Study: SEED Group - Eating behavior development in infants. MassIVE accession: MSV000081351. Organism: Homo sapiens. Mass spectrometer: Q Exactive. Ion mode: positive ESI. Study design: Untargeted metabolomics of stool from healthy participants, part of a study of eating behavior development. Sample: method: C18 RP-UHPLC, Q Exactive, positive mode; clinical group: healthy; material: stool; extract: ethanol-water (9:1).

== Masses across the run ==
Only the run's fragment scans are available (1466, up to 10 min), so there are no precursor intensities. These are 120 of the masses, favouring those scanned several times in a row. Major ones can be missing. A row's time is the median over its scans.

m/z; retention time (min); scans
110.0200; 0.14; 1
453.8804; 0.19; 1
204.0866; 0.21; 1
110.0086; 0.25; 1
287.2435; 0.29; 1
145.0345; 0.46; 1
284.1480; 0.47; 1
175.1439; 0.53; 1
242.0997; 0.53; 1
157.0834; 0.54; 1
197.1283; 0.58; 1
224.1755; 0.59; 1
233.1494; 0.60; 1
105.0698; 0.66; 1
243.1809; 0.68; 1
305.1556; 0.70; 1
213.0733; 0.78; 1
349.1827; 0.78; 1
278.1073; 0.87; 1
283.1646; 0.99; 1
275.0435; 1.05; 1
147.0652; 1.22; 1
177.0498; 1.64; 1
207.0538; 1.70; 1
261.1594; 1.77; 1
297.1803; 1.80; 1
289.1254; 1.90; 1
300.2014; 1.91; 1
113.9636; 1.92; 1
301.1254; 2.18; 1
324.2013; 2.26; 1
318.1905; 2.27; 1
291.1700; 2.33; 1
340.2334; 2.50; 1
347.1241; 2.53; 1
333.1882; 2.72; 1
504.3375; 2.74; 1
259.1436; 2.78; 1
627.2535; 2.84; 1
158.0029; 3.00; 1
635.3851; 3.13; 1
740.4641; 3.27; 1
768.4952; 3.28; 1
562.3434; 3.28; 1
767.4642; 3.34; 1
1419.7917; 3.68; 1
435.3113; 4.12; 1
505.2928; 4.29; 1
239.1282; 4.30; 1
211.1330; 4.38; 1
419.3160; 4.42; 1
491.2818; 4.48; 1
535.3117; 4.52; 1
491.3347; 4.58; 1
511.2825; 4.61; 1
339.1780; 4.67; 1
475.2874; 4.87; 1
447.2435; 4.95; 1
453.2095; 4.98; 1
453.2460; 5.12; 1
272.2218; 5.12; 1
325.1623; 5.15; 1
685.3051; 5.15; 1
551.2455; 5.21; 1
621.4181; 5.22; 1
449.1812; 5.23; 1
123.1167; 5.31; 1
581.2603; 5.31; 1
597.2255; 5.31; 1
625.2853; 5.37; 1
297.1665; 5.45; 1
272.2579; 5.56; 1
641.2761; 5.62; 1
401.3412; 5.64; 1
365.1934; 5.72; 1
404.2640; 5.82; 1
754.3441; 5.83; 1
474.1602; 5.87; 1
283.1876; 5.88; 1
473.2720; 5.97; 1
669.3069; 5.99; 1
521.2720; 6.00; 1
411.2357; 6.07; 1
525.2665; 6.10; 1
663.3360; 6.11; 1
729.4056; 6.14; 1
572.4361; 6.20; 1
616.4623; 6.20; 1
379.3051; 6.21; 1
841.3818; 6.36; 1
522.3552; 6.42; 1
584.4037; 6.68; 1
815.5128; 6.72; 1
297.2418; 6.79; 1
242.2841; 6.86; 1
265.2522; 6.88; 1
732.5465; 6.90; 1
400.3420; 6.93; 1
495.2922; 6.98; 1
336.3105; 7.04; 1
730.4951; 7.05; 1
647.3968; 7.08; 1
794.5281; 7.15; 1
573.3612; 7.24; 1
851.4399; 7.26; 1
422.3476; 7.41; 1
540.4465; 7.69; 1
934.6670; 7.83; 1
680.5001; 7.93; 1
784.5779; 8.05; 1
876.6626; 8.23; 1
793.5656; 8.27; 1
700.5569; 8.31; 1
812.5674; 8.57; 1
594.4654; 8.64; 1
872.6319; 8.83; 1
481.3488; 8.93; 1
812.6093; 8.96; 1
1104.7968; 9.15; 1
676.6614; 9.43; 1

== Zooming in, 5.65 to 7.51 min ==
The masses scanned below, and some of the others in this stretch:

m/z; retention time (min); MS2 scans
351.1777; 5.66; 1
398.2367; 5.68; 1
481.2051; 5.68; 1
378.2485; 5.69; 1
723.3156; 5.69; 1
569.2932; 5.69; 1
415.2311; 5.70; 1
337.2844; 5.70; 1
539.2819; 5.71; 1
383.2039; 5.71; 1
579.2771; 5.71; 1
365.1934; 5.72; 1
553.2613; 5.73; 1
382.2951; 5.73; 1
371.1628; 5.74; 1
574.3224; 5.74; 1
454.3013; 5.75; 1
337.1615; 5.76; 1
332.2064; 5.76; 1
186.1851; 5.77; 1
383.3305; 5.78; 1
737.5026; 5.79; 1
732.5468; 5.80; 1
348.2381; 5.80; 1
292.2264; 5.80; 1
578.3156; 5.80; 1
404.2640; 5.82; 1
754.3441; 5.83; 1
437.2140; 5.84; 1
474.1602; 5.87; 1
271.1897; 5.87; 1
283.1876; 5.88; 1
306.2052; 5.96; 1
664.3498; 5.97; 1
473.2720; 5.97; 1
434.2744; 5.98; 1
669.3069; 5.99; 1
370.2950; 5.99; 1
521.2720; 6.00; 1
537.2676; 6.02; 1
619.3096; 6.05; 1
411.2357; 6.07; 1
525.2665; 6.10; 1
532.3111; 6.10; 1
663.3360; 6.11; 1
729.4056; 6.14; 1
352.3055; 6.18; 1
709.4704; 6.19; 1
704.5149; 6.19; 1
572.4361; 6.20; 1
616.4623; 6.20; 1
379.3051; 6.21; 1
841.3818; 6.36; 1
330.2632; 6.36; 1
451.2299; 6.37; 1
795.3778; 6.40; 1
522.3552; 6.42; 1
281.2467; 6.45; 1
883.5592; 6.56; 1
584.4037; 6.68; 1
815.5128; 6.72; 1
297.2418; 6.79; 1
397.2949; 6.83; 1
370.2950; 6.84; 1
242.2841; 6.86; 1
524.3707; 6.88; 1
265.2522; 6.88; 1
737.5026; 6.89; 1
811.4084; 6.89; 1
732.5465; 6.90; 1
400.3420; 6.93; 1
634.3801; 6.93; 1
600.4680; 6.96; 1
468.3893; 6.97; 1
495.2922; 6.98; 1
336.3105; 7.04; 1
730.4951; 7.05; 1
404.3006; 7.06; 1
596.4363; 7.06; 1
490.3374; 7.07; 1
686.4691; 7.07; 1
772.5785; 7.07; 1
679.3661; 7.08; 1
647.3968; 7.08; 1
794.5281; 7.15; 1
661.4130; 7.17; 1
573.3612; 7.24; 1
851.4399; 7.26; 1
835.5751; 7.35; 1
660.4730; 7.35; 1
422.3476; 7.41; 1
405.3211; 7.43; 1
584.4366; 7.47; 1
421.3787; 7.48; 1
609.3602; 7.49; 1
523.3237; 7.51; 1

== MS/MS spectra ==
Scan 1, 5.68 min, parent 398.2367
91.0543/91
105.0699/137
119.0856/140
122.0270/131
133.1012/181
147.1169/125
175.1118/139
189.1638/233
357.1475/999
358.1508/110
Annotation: Ion formula probably C21H36NO4S+. A better scan would help confirm this. Much of the strong signal is not assigned to this ion.

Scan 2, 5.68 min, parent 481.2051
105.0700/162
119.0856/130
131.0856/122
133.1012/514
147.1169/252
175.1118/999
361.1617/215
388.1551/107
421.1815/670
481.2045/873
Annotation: Ion C22H34NaO10+, likely [M+Na]+ of C22H34O10; structure open. Estimated probability 0.76.
Annotated peaks: 481.2045: precursor; 421.1815: C20H30NaO8+; 361.1617: C18H26NaO6+; 175.1118: C12H15O+; 147.1169: C11H15+; 131.0856: C10H11+; 119.0856: C9H11+; 105.0700: C8H9+

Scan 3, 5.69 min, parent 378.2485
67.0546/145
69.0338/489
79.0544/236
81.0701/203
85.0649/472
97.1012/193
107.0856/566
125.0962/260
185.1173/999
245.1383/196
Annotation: Ion C18H36NO7+, likely [M+NH4]+ of C18H32O7; structure open. Estimated probability 0.99.
Annotated peaks: 245.1383: C12H21O5+; 185.1173: C10H17O3+; 125.0962: C8H13O+; 107.0856: C8H11+; 97.1012: C7H13+; 85.0649: C5H9O+; 81.0701: C6H9+; 79.0544: C6H7+; 69.0338: C4H5O+; 67.0546: C5H7+

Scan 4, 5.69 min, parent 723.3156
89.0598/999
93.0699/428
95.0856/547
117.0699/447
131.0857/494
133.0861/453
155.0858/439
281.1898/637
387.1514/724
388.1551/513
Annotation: Ion C34H52NaO15+, likely [M+Na]+ of C34H52O15; structure open. This ion alone may not settle the call. Estimated probability 0.71.
Annotated peaks: 387.1514: C14H27O12+; 281.1898: C20H25O+; 155.0858: C12H11+; 131.0857: C10H11+; 117.0699: C9H9+; 95.0856: C7H11+; 93.0699: C7H9+; 89.0598: C4H9O2+

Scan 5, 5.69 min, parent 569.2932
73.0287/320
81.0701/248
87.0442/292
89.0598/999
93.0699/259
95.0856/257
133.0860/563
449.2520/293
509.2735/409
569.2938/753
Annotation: Neutral losses: C2H4O2 to 509.2735. By mass alone: 95.0856 C7H11+, 93.0699 C7H9+, 89.0598 C4H9O2+, 87.0442 C4H7O2+, 81.0701 C6H9+, 73.0287 C3H5O2+. Often a marker: 89.0598 (polyethylene glycol unit); isomers are possible. Ranked ion formulas (unconfirmed): C27H46NaO11+ 0.26; C29H45O11+ 0.09. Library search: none.

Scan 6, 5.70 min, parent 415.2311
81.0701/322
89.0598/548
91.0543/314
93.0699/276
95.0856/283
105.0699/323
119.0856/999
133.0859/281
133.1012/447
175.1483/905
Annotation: Ion C21H35O8+, likely [M+H]+ of C21H34O8; structure open. Estimated probability 0.85.
Ranked candidates for C21H34O8 [M+H]+: CC(=O)OC(C)C=CC1=C(C)CC(OC2OC(CO)C(O)C(O)C2O)CC1(C)C (in silico) (0.11); something else (0.89)
Annotated peaks: 175.1483: C13H19+; 119.0856: C9H11+; 105.0699: C8H9+; 95.0856: C7H11+; 93.0699: C7H9+; 91.0543: C7H7+; 89.0598: C4H9O2+; 81.0701: C6H9+

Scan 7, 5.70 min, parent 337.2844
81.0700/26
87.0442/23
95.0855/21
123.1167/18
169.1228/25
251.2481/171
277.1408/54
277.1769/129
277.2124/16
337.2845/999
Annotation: Ion formula probably C20H37N2O2+. Estimated probability 0.51.
Annotated peaks: 337.2845: precursor; 251.2481: C16H31N2+; 169.1228: C10H17O2+; 123.1167: C9H15+; 95.0855: C7H11+; 87.0442: C4H7O2+; 81.0700: C6H9+

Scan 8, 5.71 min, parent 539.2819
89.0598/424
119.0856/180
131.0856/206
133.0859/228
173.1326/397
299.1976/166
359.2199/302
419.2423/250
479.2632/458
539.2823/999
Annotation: Ion C26H44NaO10+, likely [M+Na]+ of C26H44O10; structure open. Estimated probability 0.77.
Annotated peaks: 539.2823: precursor; 359.2199: C20H32NaO4+; 299.1976: C18H28NaO2+; 173.1326: C13H17+; 131.0856: C10H11+; 119.0856: C9H11+; 89.0598: C4H9O2+

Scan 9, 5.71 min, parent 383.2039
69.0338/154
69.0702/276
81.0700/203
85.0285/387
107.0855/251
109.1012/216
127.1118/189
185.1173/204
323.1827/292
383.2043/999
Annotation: Comes out with scan 3, and together they fit one molecule, C18H32O7, as [M+NH4]+ there and [M+Na]+ here. That would make the ion C18H32NaO7+.
Annotated peaks: 383.2043: precursor; 323.1827: C16H28NaO5+; 185.1173: C10H17O3+; 127.1118: C8H15O+; 109.1012: C8H13+; 107.0855: C8H11+; 85.0285: C4H5O2+; 81.0700: C6H9+; 69.0702: C5H9+; 69.0338: C4H5O+

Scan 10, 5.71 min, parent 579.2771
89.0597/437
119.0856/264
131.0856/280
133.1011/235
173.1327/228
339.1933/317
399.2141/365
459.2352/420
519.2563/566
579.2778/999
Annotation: Ion formula probably C28H44NaO11+. Estimated probability 0.59.
Annotated peaks: 579.2778: precursor; 519.2563: C26H40NaO9+; 459.2352: C24H36NaO7+; 399.2141: C22H32NaO5+; 339.1933: C20H28NaO3+; 173.1327: C13H17+; 131.0856: C10H11+; 119.0856: C9H11+; 89.0597: C4H9O2+

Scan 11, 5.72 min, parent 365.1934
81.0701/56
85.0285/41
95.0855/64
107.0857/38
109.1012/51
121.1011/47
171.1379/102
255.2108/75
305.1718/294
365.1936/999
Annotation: Ion C18H30NaO6+, likely [M+Na]+ of C18H30O6; structure open. Estimated probability 0.98.
Ranked candidates for C18H30O6 [M+Na]+: (5,9-diacetyloxycyclododecyl) acetate, CC(=O)OC1CCCC(OC(C)=O)CCCC(OC(C)=O)CCC1 (0.11); something else (0.89)
Annotated peaks: 365.1936: precursor; 305.1718: C16H26NaO4+; 171.1379: C10H19O2+; 121.1011: C9H13+; 109.1012: C8H13+; 107.0857: C8H11+; 95.0855: C7H11+; 85.0285: C4H5O2+; 81.0701: C6H9+

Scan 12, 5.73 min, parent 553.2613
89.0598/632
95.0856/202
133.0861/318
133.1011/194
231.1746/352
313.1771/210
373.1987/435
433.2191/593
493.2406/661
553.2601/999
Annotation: Ion C26H42NaO11+, likely [M+Na]+ of C26H42O11; structure open. Estimated probability 0.89.
Annotated peaks: 553.2601: precursor; 493.2406: C24H38NaO9+; 433.2191: C22H34NaO7+; 373.1987: C20H30NaO5+; 313.1771: C18H26NaO3+; 231.1746: C16H23O+; 95.0856: C7H11+; 89.0598: C4H9O2+

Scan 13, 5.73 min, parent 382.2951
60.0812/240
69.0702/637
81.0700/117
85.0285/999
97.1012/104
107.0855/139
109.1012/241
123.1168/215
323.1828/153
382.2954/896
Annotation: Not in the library, but it fragments like CAR 18:2 offset by -42.0470 = -C3H6. Likely C22H39NO4, observed as [M+H]+. Treat the relationship as a lead only.
Annotated peaks: 382.2954: precursor; 123.1168: C9H15+; 109.1012: C8H13+; 97.1012: C7H13+; 85.0285: C4H5O2+; 81.0700: C6H9+; 69.0702: C5H9+; 60.0812: C3H10N+

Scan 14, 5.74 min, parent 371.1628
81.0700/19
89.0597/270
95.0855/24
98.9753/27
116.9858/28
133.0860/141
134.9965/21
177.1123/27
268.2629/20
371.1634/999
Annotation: Ion formula probably C18H28O6P+. Possibly formed in the source. Estimated probability 0.50.
Annotated peaks: 371.1634: precursor; 95.0855: C7H11+; 89.0597: C4H9O2+; 81.0700: C6H9+

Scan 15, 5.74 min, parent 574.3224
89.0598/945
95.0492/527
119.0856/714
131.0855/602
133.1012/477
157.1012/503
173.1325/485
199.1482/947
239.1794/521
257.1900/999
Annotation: Ion C28H48NO11+, likely [M+NH4]+ of C28H44O11; structure open. Estimated probability 0.91.
Annotated peaks: 257.1900: C18H25O+; 239.1794: C18H23+; 199.1482: C15H19+; 173.1325: C13H17+; 157.1012: C12H13+; 131.0855: C10H11+; 119.0856: C9H11+; 95.0492: C6H7O+; 89.0598: C4H9O2+

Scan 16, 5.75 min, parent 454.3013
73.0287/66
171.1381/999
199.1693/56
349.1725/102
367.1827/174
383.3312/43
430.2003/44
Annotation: Ion C21H44NO9+, likely [M+NH4]+ of C21H40O9; structure open. Estimated probability 0.96.
Ranked candidates for C21H40O9 [M+NH4]+: CCCCCCCC(=O)OCCOCCOCCOCCOCCOCCC(=O)O (0.13); CCCCC(CC)C(=O)OCCOCCOCCOCCOCCOCCC(=O)O (0.06); CCCCCCCC(=O)OCCOCCOCCOCCOCCOCC(=O)OC (0.04); something else (0.77)
Annotated peaks: 199.1693: C12H23O2+; 171.1381: C10H19O2+; 73.0287: C3H5O2+

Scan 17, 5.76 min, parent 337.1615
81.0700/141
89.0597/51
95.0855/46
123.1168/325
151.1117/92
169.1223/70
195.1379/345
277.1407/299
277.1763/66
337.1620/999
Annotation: Ion C16H26NaO6+, likely [M+Na]+ of C16H26O6; structure open. Estimated probability 0.92.
Annotated peaks: 337.1620: precursor; 277.1407: C14H22NaO4+; 195.1379: C12H19O2+; 169.1223: C10H17O2+; 151.1117: C10H15O+; 123.1168: C9H15+; 95.0855: C7H11+; 89.0597: C4H9O2+; 81.0700: C6H9+

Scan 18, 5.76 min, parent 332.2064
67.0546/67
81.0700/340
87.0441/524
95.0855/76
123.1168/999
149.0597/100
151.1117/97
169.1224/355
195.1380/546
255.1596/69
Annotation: Comes out with scan 17, and together they fit one molecule, C16H26O6, as [M+Na]+ there and [M+NH4]+ here. The ion is then C16H30NO6+.
Annotated peaks: 255.1596: C14H23O4+; 195.1380: C12H19O2+; 169.1224: C10H17O2+; 151.1117: C10H15O+; 149.0597: C9H9O2+; 123.1168: C9H15+; 95.0855: C7H11+; 87.0441: C4H7O2+; 81.0700: C6H9+; 67.0546: C5H7+

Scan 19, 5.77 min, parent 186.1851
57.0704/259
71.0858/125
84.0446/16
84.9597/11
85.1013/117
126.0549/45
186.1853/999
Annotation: The ion is C11H24NO+. Estimated probability 1.00.
Annotated peaks: 186.1853: precursor; 85.1013: C6H13+; 71.0858: C5H11+; 57.0704: C4H9+

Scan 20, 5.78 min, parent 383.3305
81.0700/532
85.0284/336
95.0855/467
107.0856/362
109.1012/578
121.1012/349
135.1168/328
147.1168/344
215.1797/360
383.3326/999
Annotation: The ion is C27H43O+. Estimated probability 1.00.
Annotated peaks: 383.3326: precursor; 215.1797: C16H23+; 147.1168: C11H15+; 135.1168: C10H15+; 121.1012: C9H13+; 109.1012: C8H13+; 107.0856: C8H11+; 95.0855: C7H11+; 81.0700: C6H9+

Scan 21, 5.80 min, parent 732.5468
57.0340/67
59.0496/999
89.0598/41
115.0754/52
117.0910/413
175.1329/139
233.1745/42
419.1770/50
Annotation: Best structure, with high confidence: PPG (12), CC(O)COC(C)COC(C)COC(C)COC(C)COC(C)COC(C)COC(C)COC(C)COC(C)COC(C)COC(C)CO (C36H74O13, [M+NH4]+). Estimated probability 0.95. Class: Organooxygen compounds.
Ranked candidates for C36H74O13 [M+NH4]+: PPG (12), CC(O)COC(C)COC(C)COC(C)COC(C)COC(C)COC(C)COC(C)COC(C)COC(C)COC(C)COC(C)CO (0.95); something else (0.05)
Annotated peaks: 233.1745: C12H25O4+; 175.1329: C9H19O3+; 117.0910: C6H13O2+; 115.0754: C6H11O2+; 89.0598: C4H9O2+; 59.0496: C3H7O+; 57.0340: C3H5O+

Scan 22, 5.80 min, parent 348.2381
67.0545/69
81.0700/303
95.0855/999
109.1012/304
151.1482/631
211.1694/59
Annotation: Ion C17H34NO6+, likely [M+NH4]+ of C17H30O6; structure open. Estimated probability 1.00.
Ranked candidates for C17H30O6 [M+NH4]+: (3,7-diacetyloxy-2,8-dimethylnonan-5-yl) acetate, CC(=O)OC(CC(OC(C)=O)C(C)C)CC(OC(C)=O)C(C)C (0.11); 2,2-bis(acetyloxymethyl)nonyl acetate, CCCCCCCC(COC(C)=O)(COC(C)=O)COC(C)=O (0.04); something else (0.85)
Annotated peaks: 211.1694: C13H23O2+; 151.1482: C11H19+; 109.1012: C8H13+; 95.0855: C7H11+; 81.0700: C6H9+; 67.0545: C5H7+

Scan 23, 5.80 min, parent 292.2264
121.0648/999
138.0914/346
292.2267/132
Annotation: N-[2-(4-hydroxyphenyl)ethyl]decanamide, C18H29NO2, [M+H]+, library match (level 2). SMILES CCCCCCCCCC(=O)NCCc1ccc(O)cc1 Stereochemistry is not determined. Belongs to Benzenoids / Phenols.
Annotated peaks: 292.2267: precursor; 138.0914: C8H12NO+; 121.0648: C8H9O+

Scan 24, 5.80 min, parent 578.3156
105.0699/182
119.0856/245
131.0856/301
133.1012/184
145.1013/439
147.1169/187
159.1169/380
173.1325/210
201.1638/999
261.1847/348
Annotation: Ion C27H48NO12+, likely [M+NH4]+ of C27H44O12; structure open. Estimated probability 0.90.
Annotated peaks: 261.1847: C17H25O2+; 201.1638: C15H21+; 173.1325: C13H17+; 159.1169: C12H15+; 147.1169: C11H15+; 145.1013: C11H13+; 131.0856: C10H11+; 119.0856: C9H11+; 105.0699: C8H9+

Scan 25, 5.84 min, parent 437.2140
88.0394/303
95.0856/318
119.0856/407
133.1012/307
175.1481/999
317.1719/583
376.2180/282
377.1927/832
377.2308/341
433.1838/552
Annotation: Ion C21H34NaO8+, likely [M+Na]+ of C21H34O8; structure open. Estimated probability 0.92.
Annotated peaks: 377.1927: C19H30NaO6+; 317.1719: C17H26NaO4+; 175.1481: C13H19+; 119.0856: C9H11+; 95.0856: C7H11+

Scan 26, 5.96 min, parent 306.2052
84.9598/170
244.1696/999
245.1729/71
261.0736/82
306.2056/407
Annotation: The ion is C18H28NO3+. Possibly formed in the source. Estimated probability 0.95.
Annotated peaks: 306.2056: precursor; 244.1696: C16H22NO+

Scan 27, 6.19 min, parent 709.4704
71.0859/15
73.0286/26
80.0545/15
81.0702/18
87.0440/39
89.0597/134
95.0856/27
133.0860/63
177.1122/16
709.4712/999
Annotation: Ion C34H70NaO13+, likely [M+Na]+ of C34H70O13; structure open. Estimated probability 0.91. Class: Organooxygen compounds. This ion alone may not settle the call.
Annotated peaks: 709.4712: precursor; 177.1122: C8H17O4+; 95.0856: C7H11+; 89.0597: C4H9O2+; 87.0440: C4H7O2+; 81.0702: C6H9+; 73.0286: C3H5O2+; 71.0859: C5H11+

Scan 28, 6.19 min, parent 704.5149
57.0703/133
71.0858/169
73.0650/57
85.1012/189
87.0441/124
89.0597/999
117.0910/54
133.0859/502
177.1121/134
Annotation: Comes out with scan 27, and the two masses fit one molecule, C34H70O13, as [M+Na]+ there and [M+NH4]+ here. [M+NH4]+ of C34H70O13; a weak lead is CCCCCCCCCCOCCOCCOCCOCCOCCOCCOCCOCCOCCOCCOCCOCCO or something close to it. Estimated probability 0.58. Class: Organooxygen compounds.
Annotated peaks: 177.1121: C8H17O4+; 117.0910: C6H13O2+; 89.0597: C4H9O2+; 87.0441: C4H7O2+; 85.1012: C6H13+; 73.0650: C4H9O+; 71.0858: C5H11+; 57.0703: C4H9+

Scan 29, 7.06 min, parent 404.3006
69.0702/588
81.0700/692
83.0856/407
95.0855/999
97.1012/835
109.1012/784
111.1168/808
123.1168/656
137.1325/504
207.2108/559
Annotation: Ion C21H42NO6+, likely [M+NH4]+ of C21H38O6; structure open. Estimated probability 0.98.
Annotated peaks: 207.2108: C15H27+; 137.1325: C10H17+; 123.1168: C9H15+; 111.1168: C8H15+; 109.1012: C8H13+; 97.1012: C7H13+; 95.0855: C7H11+; 83.0856: C6H11+; 81.0700: C6H9+; 69.0702: C5H9+

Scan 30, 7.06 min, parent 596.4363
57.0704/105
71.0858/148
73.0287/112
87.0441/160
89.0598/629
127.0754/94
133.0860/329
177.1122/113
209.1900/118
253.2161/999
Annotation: Ion C30H62NO10+, likely [M+NH4]+ of C30H58O10; structure open. Estimated probability 0.79.
Ranked candidates for C30H58O10 [M+NH4]+: CCCCCCCCCCCC=CC(=O)OCCOCCOCCOCCOCCOCCOCCOCCO (in silico) (0.10); something else (0.90)
Annotated peaks: 253.2161: C16H29O2+; 209.1900: C14H25O+; 177.1122: C8H17O4+; 127.0754: C7H11O2+; 89.0598: C4H9O2+; 87.0441: C4H7O2+; 73.0287: C3H5O2+; 71.0858: C5H11+; 57.0704: C4H9+

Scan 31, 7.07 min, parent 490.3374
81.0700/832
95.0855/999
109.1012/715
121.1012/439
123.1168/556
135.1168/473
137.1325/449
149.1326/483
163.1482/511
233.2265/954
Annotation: Ion C25H48NO8+, likely [M+NH4]+ of C25H44O8; structure open. Estimated probability 0.98. Class: Carboxylic acids and derivatives.
Annotated peaks: 233.2265: C17H29+; 163.1482: C12H19+; 149.1326: C11H17+; 137.1325: C10H17+; 135.1168: C10H15+; 123.1168: C9H15+; 121.1012: C9H13+; 109.1012: C8H13+; 95.0855: C7H11+; 81.0700: C6H9+

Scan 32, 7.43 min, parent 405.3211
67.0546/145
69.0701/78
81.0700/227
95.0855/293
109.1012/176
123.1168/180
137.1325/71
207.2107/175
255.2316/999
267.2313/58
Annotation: The ion is C22H45O6+. This ion alone may not settle the call. Estimated probability 0.92.
Annotated peaks: 255.2316: C16H31O2+; 207.2107: C15H27+; 137.1325: C10H17+; 123.1168: C9H15+; 109.1012: C8H13+; 95.0855: C7H11+; 81.0700: C6H9+; 69.0701: C5H9+; 67.0546: C5H7+

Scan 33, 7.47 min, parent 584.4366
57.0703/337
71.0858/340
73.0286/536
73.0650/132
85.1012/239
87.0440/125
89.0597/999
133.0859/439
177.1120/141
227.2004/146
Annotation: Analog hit: Polidocanol | CCCCCCCCCCCCOCCOCCOCCOCCOCCOCCOCCOCCOCCO | [M+NH4]+ | delta -16.0313 | -CH4. Formula C29H58O10, [M+NH4]+. Treat the relationship as a lead only.
Annotated peaks: 177.1120: C8H17O4+; 89.0597: C4H9O2+; 87.0440: C4H7O2+; 85.1012: C6H13+; 73.0650: C4H9O+; 73.0286: C3H5O2+; 71.0858: C5H11+; 57.0703: C4H9+

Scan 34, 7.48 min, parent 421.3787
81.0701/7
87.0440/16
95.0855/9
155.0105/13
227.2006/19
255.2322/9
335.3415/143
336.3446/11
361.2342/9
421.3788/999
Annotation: Ion formula probably C26H49N2O2+. Estimated probability 0.69.
Annotated peaks: 421.3788: precursor; 335.3415: C22H43N2+; 255.2322: C16H31O2+; 227.2006: C14H27O2+; 95.0855: C7H11+; 87.0440: C4H7O2+; 81.0701: C6H9+

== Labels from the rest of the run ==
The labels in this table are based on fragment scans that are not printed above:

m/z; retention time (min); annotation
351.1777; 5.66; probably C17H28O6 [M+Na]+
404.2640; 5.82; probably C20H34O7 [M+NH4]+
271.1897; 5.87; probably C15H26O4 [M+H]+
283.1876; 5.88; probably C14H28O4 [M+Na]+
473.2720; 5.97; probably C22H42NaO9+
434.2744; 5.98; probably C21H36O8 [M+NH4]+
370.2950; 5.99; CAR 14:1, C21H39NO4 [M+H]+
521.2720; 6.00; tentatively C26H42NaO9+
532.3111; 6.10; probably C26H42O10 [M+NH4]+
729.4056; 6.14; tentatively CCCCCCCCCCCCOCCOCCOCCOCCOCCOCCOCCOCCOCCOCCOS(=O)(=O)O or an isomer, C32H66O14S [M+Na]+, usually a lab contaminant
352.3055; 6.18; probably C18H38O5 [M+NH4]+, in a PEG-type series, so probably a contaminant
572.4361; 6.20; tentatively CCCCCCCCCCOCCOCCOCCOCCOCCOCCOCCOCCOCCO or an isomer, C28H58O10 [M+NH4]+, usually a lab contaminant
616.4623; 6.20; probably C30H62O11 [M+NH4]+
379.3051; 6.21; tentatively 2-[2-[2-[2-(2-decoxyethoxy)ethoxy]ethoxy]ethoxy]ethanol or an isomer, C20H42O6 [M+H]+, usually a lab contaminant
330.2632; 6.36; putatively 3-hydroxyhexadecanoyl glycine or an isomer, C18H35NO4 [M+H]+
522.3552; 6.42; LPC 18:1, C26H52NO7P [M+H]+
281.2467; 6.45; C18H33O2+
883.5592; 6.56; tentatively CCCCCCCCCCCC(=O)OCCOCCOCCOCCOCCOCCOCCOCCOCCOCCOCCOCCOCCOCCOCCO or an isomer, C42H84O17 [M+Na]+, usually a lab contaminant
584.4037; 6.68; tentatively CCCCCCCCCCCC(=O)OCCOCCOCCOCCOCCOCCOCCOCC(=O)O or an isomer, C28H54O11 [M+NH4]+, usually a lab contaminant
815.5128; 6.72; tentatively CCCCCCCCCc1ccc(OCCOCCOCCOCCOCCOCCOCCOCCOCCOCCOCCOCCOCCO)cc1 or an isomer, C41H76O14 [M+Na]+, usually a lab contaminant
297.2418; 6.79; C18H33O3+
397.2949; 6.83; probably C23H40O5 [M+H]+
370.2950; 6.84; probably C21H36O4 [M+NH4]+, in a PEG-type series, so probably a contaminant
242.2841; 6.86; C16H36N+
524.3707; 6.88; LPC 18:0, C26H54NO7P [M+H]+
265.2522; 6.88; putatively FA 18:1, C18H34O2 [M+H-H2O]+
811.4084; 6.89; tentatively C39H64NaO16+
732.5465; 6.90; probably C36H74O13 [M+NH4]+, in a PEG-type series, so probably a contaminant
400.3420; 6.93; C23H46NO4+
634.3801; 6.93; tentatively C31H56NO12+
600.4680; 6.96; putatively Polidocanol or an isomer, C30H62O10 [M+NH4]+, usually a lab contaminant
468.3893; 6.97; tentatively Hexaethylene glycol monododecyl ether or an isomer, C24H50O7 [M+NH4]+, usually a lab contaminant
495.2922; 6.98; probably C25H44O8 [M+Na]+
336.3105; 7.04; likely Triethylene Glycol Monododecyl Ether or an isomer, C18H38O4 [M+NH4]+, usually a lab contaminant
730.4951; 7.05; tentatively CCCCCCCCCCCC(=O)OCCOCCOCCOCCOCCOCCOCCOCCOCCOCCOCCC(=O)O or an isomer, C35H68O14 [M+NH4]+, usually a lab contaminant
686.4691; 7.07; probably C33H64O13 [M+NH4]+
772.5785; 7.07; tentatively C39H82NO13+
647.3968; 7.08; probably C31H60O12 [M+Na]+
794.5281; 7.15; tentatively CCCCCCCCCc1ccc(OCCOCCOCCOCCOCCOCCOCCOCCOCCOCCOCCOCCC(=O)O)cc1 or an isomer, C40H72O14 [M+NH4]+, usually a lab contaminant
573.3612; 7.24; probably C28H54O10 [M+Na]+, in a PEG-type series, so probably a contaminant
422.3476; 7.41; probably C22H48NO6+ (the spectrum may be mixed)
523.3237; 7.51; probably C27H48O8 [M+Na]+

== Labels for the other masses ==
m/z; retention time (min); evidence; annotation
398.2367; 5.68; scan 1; tentatively C21H36NO4S+ (the spectrum may be mixed)
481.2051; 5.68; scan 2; probably C22H34O10 [M+Na]+
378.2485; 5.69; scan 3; probably C18H32O7 [M+NH4]+
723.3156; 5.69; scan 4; probably C34H52O15 [M+Na]+
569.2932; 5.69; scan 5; no label
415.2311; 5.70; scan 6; probably C21H34O8 [M+H]+
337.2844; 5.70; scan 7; tentatively C20H37N2O2+
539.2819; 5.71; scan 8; probably C26H44O10 [M+Na]+
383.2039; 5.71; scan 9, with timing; probably [M+Na]+ of the molecule that gives 378.2485 (C18H32O7)
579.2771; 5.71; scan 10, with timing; probably [M+Na]+ of the molecule that gives 574.3224 (C28H44O11)
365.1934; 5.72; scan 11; probably C18H30O6 [M+Na]+
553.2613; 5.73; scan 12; probably C26H42O11 [M+Na]+
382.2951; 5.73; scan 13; probably C22H39NO4 [M+H]+
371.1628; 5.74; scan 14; tentatively C18H28O6P+
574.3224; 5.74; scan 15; probably C28H44O11 [M+NH4]+
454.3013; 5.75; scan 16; probably C21H40O9 [M+NH4]+
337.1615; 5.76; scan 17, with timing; probably [M+Na]+ of the molecule that gives 332.2064 (C16H26O6)
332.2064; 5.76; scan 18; probably C16H26O6 [M+NH4]+
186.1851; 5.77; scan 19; C11H24NO+
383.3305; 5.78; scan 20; C27H43O+
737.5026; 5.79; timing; probably [M+Na]+ of the molecule that gives 732.5468 (PPG (12)), usually a lab contaminant
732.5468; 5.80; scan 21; PPG (12), C36H74O13 [M+NH4]+, usually a lab contaminant
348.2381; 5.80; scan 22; probably C17H30O6 [M+NH4]+
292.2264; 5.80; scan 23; putatively N-[2-(4-hydroxyphenyl)ethyl]decanamide, C18H29NO2 [M+H]+
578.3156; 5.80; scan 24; probably C27H44O12 [M+NH4]+
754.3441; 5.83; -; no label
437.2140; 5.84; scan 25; probably C21H34O8 [M+Na]+
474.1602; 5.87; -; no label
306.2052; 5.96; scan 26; probably C18H28NO3+
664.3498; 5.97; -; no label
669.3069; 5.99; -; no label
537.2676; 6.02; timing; probably [M+Na]+ of the molecule that gives 532.3111 (C26H42O10)
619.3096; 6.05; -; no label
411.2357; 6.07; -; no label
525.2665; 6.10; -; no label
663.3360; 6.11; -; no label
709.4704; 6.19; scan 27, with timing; probably [M+Na]+ of the molecule that gives 704.5149 (C34H70O13), usually a lab contaminant
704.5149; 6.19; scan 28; tentatively CCCCCCCCCCOCCOCCOCCOCCOCCOCCOCCOCCOCCOCCOCCOCCO or an isomer, C34H70O13 [M+NH4]+, usually a lab contaminant
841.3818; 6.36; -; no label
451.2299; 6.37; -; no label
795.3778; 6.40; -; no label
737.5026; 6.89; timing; probably [M+Na]+ of the molecule that gives 732.5465 (C36H74O13), in a PEG-type series, so probably a contaminant
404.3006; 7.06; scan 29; probably C21H38O6 [M+NH4]+
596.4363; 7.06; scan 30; probably C30H58O10 [M+NH4]+
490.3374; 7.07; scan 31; probably C25H44O8 [M+NH4]+
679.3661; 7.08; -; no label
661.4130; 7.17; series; likely a PEG-type polymer or detergent, one of a series 44.026 Da apart in neutral mass
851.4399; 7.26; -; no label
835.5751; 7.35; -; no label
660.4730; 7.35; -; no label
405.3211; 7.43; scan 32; probably C22H45O6+
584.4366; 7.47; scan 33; probably C29H58O10 [M+NH4]+
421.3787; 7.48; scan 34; tentatively C26H49N2O2+
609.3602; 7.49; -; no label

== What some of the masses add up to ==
- At 5.69 min, 2 masses probably come from one molecule, C18H32O7: 378.2485 [M+NH4]+ and 383.2039 [M+Na]+.
- At 5.74 min, 2 masses probably come from one molecule, C28H44O11: 574.3224 [M+NH4]+ and 579.2771 [M+Na]+.
- At 5.76 min, 2 masses probably come from one molecule, C16H26O6: 332.2064 [M+NH4]+ and 337.1615 [M+Na]+.
- At 5.80 min, 2 masses probably come from one molecule, PPG (12) (C36H74O13), usually a lab contaminant: 732.5468 [M+NH4]+ and 737.5026 [M+Na]+.
- At 6.10 min, 2 masses probably come from one molecule, C26H42O10: 532.3111 [M+NH4]+ and 537.2676 [M+Na]+.
- At 6.19 min, 2 masses probably come from one molecule, tentatively CCCCCCCCCCOCCOCCOCCOCCOCCOCCOCCOCCOCCOCCOCCOCCO or an isomer (C34H70O13), usually a lab contaminant: 704.5149 [M+NH4]+ and 709.4704 [M+Na]+.
- At 6.90 min, 2 masses probably come from one molecule, C36H74O13, in a PEG-type series, so probably a contaminant: 732.5465 [M+NH4]+ and 737.5026 [M+Na]+.